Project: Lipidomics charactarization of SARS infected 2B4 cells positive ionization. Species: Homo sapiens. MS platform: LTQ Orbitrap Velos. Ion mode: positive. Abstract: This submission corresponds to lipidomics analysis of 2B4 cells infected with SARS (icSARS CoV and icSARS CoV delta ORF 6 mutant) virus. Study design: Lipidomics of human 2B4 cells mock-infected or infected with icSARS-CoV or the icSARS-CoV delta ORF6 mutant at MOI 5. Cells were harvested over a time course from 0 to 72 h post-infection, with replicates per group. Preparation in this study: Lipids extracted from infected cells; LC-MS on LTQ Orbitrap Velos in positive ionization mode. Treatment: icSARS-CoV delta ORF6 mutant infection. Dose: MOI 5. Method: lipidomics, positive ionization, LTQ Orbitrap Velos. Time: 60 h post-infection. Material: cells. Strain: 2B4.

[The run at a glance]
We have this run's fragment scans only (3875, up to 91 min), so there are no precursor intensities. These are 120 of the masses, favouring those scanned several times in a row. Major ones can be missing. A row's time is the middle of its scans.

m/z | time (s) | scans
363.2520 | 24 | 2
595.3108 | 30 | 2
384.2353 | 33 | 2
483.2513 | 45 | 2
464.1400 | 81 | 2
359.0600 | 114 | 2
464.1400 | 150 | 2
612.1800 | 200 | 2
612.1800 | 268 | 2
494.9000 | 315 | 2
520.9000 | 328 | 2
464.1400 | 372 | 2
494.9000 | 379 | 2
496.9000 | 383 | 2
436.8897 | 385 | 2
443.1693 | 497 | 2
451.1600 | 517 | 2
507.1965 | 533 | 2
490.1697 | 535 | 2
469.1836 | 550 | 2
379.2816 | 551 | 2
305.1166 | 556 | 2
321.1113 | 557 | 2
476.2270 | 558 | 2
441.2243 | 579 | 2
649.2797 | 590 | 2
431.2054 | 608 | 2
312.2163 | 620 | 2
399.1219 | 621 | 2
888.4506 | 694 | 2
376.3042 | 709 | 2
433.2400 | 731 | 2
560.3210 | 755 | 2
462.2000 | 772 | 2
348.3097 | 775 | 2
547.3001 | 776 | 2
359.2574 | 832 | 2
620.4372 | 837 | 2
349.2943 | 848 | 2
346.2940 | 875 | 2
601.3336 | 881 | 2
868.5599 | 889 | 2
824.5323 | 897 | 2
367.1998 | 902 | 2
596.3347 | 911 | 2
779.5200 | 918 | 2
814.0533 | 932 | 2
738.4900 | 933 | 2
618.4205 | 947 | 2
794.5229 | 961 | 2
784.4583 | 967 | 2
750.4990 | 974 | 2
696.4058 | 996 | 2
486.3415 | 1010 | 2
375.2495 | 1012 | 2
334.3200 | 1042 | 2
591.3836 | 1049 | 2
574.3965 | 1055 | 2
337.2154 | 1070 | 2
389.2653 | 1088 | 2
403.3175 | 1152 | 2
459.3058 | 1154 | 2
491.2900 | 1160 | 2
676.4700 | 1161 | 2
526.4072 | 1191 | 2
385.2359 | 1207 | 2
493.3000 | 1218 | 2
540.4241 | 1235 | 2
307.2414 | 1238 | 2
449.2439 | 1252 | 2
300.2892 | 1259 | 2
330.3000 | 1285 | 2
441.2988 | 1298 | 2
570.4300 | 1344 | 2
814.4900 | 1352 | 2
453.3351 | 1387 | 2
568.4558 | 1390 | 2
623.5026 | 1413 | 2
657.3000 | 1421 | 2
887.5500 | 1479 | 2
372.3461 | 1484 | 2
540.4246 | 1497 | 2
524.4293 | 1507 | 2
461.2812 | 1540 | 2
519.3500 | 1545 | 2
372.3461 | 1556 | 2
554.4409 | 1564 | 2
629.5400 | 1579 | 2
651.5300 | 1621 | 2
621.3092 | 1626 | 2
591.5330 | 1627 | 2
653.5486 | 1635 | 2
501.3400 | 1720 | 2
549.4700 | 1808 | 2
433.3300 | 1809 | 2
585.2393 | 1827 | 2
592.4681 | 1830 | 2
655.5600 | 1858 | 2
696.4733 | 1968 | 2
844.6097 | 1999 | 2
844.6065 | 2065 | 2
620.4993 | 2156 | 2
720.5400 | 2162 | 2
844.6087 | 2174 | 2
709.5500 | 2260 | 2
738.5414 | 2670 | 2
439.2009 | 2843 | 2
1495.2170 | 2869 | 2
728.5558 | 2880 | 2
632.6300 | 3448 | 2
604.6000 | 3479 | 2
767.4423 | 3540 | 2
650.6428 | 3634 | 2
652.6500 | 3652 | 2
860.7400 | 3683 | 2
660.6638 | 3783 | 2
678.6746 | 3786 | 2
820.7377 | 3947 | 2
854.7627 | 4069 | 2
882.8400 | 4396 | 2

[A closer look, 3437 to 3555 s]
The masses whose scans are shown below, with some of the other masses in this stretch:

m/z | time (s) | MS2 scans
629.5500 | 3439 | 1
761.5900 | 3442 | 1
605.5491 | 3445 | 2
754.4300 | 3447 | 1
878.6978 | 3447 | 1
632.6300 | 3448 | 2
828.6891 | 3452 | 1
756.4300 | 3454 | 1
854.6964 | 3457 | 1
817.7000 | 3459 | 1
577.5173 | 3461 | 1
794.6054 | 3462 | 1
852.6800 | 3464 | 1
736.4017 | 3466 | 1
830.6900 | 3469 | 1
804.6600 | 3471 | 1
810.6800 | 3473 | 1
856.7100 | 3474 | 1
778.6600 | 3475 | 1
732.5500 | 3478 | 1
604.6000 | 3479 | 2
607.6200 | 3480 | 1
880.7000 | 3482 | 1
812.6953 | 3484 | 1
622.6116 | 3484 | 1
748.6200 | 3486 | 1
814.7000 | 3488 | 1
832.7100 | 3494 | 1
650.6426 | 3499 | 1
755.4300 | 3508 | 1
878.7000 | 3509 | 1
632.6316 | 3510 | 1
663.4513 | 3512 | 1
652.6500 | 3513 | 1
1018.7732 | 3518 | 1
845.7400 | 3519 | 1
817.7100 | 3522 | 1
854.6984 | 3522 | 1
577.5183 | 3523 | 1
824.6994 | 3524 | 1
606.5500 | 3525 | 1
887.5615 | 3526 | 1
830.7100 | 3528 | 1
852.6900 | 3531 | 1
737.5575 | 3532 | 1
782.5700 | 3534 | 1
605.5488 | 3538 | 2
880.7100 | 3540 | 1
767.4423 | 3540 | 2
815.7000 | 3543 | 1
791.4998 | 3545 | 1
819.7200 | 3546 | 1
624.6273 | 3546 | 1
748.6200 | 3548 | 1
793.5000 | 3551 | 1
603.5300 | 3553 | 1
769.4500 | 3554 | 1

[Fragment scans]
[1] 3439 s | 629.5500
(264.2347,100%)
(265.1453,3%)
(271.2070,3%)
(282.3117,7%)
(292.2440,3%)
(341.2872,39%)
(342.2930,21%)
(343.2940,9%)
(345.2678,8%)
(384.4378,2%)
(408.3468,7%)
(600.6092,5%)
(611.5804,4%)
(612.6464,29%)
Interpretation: Tentative composition C41H73O4+. Some main peaks are unassigned, so the spectrum may be mixed.

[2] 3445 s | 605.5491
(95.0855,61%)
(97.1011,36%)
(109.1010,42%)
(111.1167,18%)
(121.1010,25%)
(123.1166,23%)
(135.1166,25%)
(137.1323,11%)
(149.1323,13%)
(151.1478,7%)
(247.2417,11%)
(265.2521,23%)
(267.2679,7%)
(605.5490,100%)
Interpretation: Composition C39H73O4+; not identified further. Estimated probability 1.00. Class: Glycerolipids.
Peaks: m/z 95.0855 C7H11+; m/z 97.1011 C7H13+; m/z 109.1010 C8H13+; m/z 111.1167 C8H15+; m/z 121.1010 C9H13+; m/z 123.1166 C9H15+; m/z 135.1166 C10H15+; m/z 137.1323 C10H17+; m/z 149.1323 C11H17+; m/z 151.1478 C11H19+; m/z 247.2417 C18H31+; m/z 265.2521 C18H33O+; m/z 267.2679 C18H35O+; m/z 605.5490 precursor

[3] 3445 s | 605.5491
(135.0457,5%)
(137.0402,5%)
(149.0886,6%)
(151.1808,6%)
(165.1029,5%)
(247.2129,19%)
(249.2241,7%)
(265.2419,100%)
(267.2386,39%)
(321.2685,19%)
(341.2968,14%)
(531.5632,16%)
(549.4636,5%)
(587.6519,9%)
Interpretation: Composition C39H73O4+; not identified further. A better scan would help confirm this.

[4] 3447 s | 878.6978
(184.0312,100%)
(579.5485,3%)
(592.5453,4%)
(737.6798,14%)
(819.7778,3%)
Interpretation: Tentative composition C52H97NO7P+.
Peaks: m/z 737.6798 C50H89O3+

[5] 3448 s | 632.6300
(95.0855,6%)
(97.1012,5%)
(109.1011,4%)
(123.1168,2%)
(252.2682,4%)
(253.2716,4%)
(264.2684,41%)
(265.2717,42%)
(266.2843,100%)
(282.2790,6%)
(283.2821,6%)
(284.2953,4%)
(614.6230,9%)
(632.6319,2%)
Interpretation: Lipid: Cer 18:1;O2/24:0 (C42H83NO3, [M+H-H2O]+).
Peaks: m/z 95.0855 C7H11+; m/z 97.1012 C7H13+; m/z 109.1011 C8H13+; m/z 252.2682 C17H34N+; m/z 264.2684 C18H34N+; m/z 266.2843 C18H36N+; m/z 282.2790 C18H36NO+; m/z 284.2953 C18H38NO+; m/z 614.6230 C42H80NO+; m/z 632.6319 precursor

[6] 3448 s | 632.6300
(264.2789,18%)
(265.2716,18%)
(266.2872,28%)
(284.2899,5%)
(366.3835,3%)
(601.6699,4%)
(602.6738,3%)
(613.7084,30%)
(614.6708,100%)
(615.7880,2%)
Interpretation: Composition C42H82NO2+; not identified further. A better scan would help confirm this. Some main peaks are unassigned, so the spectrum may be mixed.

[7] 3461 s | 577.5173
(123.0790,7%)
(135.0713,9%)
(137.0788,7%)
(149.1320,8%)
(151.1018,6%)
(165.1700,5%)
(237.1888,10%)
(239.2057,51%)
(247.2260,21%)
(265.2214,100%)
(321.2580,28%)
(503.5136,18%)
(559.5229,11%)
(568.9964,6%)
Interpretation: Tentative composition C37H69O4+.

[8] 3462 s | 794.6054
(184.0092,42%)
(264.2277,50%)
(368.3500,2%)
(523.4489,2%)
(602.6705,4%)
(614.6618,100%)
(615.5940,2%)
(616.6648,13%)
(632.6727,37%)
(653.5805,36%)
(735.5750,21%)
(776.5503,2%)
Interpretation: Tentative composition C46H85NO7P+.

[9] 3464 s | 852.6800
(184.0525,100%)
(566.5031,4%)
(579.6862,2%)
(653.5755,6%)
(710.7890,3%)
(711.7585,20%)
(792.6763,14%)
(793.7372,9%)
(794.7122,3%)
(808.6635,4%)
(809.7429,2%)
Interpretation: A weak lead: PC O-42:4, C50H94NO7P, [M+H]+. A better scan would help confirm this. Estimated probability 0.64.
Peaks: m/z 792.6763 C49H93O5P+•

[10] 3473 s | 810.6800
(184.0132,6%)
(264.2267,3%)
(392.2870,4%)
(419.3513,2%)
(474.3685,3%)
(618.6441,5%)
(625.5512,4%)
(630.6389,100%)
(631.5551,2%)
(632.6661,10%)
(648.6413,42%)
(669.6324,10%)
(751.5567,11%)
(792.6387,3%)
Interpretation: Composition C48H92NO8+; not identified further. A better scan would help confirm this.

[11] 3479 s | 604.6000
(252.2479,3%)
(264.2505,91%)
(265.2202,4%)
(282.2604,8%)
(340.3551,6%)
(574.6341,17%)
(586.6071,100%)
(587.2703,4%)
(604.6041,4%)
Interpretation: Composition C40H78NO2+; not identified further. A better scan would help confirm this. Some main peaks are unassigned, so the spectrum may be mixed.

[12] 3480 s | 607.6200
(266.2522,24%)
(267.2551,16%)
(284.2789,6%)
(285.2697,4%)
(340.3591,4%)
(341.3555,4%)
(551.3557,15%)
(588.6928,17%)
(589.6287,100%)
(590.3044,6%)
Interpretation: Tentative composition C40H80NO2+. The selected precursor is its M+1 isotope peak.

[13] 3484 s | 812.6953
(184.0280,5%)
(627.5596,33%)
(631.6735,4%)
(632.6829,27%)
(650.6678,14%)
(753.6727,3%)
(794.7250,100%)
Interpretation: Tentative composition C48H94NO8+. Some main peaks are unassigned, so the spectrum may be mixed.

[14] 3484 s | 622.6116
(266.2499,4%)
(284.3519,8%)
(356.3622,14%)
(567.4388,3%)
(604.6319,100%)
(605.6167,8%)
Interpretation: Tentative composition C40H80NO3+.

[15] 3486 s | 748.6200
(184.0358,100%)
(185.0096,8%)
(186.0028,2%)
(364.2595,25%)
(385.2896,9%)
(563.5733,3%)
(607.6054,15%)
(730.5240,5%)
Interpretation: Probably PE O-37:0, C42H86NO7P, as [M+H]+. Estimated probability 0.75.
Peaks: m/z 184.0358 C4H11NO5P+; m/z 364.2595 C18H39NO4P+

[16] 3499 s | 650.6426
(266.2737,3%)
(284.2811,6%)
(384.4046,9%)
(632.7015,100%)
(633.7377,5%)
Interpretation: Tentative composition C42H84NO3+. Some main peaks are unassigned, so the spectrum may be mixed.

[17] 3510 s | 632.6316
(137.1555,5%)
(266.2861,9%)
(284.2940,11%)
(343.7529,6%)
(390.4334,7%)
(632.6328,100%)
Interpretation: Tentative composition C42H82NO2+.

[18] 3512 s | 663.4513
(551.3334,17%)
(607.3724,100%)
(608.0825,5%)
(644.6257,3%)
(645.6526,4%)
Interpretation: Composition C42H64O4P+; not identified further. A better scan would help confirm this. Some main peaks are unassigned, so the spectrum may be mixed.

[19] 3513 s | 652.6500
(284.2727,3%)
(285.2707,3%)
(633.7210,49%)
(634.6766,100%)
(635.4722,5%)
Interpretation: Tentative composition C42H84NO3+. The selected precursor is its M+2 isotope peak.

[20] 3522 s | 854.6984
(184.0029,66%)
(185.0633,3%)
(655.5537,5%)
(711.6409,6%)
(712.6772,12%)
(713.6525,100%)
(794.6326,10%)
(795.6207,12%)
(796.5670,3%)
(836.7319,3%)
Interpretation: Tentative composition C50H97NO7P+. A better scan would help confirm this.

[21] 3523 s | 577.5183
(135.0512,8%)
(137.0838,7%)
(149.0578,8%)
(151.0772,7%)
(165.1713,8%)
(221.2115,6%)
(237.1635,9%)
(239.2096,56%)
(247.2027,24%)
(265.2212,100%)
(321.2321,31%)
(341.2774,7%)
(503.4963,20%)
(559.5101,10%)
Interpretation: Tentative composition C37H69O4+. Some main peaks are unassigned, so the spectrum may be mixed.

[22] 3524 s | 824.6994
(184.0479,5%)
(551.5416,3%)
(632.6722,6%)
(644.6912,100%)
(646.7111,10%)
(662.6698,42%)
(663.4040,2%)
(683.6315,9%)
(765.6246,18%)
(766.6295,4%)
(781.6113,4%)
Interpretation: Tentative composition C49H94NO8+. A better scan would help confirm this.

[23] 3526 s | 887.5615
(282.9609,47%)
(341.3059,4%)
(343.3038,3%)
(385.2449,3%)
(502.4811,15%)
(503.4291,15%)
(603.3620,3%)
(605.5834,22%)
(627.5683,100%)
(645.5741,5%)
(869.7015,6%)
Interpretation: Likely formula C45H85O13P ([M+Na]+, ion C45H85NaO13P+). A better scan would help confirm this. Estimated probability 0.79.
Peaks: m/z 503.4291 C29H59O6+

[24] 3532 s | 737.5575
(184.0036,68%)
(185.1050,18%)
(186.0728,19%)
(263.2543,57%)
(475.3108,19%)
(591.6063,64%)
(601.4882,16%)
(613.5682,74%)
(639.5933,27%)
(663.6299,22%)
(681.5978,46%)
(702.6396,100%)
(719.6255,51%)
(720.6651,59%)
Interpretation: Tentative composition C42H78N2O6P+. A better scan would help confirm this. Some main peaks are unassigned, so the spectrum may be mixed.

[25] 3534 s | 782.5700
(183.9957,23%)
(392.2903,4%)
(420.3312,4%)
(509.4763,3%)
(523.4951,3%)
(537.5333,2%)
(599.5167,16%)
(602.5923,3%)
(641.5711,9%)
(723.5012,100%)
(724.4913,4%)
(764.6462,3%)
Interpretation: Tentative composition C42H82NNaO8P+. Some main peaks are unassigned, so the spectrum may be mixed.

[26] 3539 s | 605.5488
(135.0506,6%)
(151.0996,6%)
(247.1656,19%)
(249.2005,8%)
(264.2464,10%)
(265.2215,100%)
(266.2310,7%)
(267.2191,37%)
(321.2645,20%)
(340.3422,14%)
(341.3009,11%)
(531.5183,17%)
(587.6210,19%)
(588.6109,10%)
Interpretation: Composition C39H73O4+; not identified further. A better scan would help confirm this. Some main peaks are unassigned, so the spectrum may be mixed.

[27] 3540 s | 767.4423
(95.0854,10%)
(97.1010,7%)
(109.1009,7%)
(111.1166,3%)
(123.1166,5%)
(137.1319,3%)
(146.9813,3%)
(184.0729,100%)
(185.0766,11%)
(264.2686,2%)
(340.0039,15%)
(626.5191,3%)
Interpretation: Low-mass fragments fit 109.1009 C8H13+, 97.1010 C7H13+, 95.0854 C7H11+.

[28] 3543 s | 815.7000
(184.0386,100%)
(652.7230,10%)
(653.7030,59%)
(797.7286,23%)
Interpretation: Tentative composition C47H96N2O6P+.

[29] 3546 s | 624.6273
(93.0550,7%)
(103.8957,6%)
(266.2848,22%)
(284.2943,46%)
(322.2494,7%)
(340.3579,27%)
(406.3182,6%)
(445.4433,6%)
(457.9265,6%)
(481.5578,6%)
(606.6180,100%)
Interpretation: A weak lead: Cer 40:0;O2, C40H81NO3, [M+H]+. Estimated probability 0.59.
Peaks: m/z 93.0550 C3H9O3+; m/z 266.2848 C18H36N+; m/z 284.2943 C18H38NO+; m/z 340.3579 C22H46NO+; m/z 606.6180 C40H80NO2+

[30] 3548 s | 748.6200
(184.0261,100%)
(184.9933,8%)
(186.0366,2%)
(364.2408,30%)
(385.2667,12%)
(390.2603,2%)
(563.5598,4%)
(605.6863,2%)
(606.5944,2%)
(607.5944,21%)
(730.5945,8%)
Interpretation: Tentative composition C42H87NO7P+. A better scan would help confirm this. Some main peaks are unassigned, so the spectrum may be mixed.

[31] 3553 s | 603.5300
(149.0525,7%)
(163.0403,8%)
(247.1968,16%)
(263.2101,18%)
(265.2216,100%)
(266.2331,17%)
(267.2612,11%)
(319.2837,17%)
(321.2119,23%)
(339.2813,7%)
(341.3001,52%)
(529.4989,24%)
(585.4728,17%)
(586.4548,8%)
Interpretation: Tentative composition C39H71O4+. A better scan would help confirm this.

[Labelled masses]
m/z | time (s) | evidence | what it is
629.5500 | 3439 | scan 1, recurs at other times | tentatively C41H73O4+ (the spectrum may be mixed) (perhaps background, or a peak's tail)
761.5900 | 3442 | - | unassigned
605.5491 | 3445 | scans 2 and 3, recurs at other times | C39H73O4+ (perhaps background, or a peak's tail)
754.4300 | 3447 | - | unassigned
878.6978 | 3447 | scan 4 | tentatively C52H97NO7P+
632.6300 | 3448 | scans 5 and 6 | Cer 18:1;O2/24:0, C42H83NO3 [M+H-H2O]+
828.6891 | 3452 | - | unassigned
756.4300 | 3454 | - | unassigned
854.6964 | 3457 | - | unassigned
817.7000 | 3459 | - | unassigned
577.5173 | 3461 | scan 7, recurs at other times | tentatively C37H69O4+ (perhaps background, or a peak's tail)
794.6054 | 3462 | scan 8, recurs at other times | tentatively C46H85NO7P+ (perhaps background, or a peak's tail)
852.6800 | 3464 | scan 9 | tentatively PC O-42:4, C50H94NO7P [M+H]+
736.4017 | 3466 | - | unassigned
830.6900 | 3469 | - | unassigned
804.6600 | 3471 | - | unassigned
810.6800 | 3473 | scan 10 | probably C48H92NO8+
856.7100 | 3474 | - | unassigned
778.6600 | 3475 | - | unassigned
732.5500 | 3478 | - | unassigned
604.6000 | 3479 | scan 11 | probably C40H78NO2+ (the spectrum may be mixed)
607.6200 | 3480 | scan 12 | perhaps an isotope peak of C40H80NO2+
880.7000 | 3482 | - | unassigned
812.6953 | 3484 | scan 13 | tentatively C48H94NO8+ (the spectrum may be mixed)
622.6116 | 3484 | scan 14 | tentatively C40H80NO3+
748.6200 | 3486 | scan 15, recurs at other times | likely PE O-37:0, C42H86NO7P [M+H]+ (perhaps background, or a peak's tail)
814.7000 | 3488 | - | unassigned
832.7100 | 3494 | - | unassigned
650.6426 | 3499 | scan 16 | tentatively C42H84NO3+ (the spectrum may be mixed)
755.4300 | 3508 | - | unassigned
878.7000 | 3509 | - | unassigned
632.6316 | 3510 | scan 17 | tentatively C42H82NO2+
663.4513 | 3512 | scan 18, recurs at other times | probably C42H64O4P+ (the spectrum may be mixed) (perhaps background, or a peak's tail)
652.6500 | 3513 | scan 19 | perhaps an isotope peak of C42H84NO3+
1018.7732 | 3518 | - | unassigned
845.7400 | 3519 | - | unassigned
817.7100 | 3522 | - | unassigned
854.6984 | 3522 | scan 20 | tentatively C50H97NO7P+
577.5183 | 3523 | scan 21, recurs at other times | tentatively C37H69O4+ (the spectrum may be mixed) (perhaps background, or a peak's tail)
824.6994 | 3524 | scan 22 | tentatively C49H94NO8+
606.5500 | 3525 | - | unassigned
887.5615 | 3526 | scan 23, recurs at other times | probably C45H85O13P [M+Na]+ (perhaps background, or a peak's tail)
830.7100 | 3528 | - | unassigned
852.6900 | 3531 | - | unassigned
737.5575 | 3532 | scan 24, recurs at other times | tentatively C42H78N2O6P+ (the spectrum may be mixed) (perhaps background, or a peak's tail)
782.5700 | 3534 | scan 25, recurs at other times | tentatively C42H82NNaO8P+ (the spectrum may be mixed) (perhaps background, or a peak's tail)
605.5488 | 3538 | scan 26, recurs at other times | probably C39H73O4+ (the spectrum may be mixed) (perhaps background, or a peak's tail)
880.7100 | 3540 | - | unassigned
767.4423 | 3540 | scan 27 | unassigned
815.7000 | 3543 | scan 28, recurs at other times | tentatively C47H96N2O6P+ (perhaps background, or a peak's tail)
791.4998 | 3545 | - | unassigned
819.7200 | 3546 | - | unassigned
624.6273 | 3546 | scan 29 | tentatively Cer 40:0;O2, C40H81NO3 [M+H]+
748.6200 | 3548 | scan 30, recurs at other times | tentatively C42H87NO7P+ (the spectrum may be mixed) (perhaps background, or a peak's tail)
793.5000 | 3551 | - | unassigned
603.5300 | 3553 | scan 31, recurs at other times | tentatively C39H71O4+ (perhaps background, or a peak's tail)
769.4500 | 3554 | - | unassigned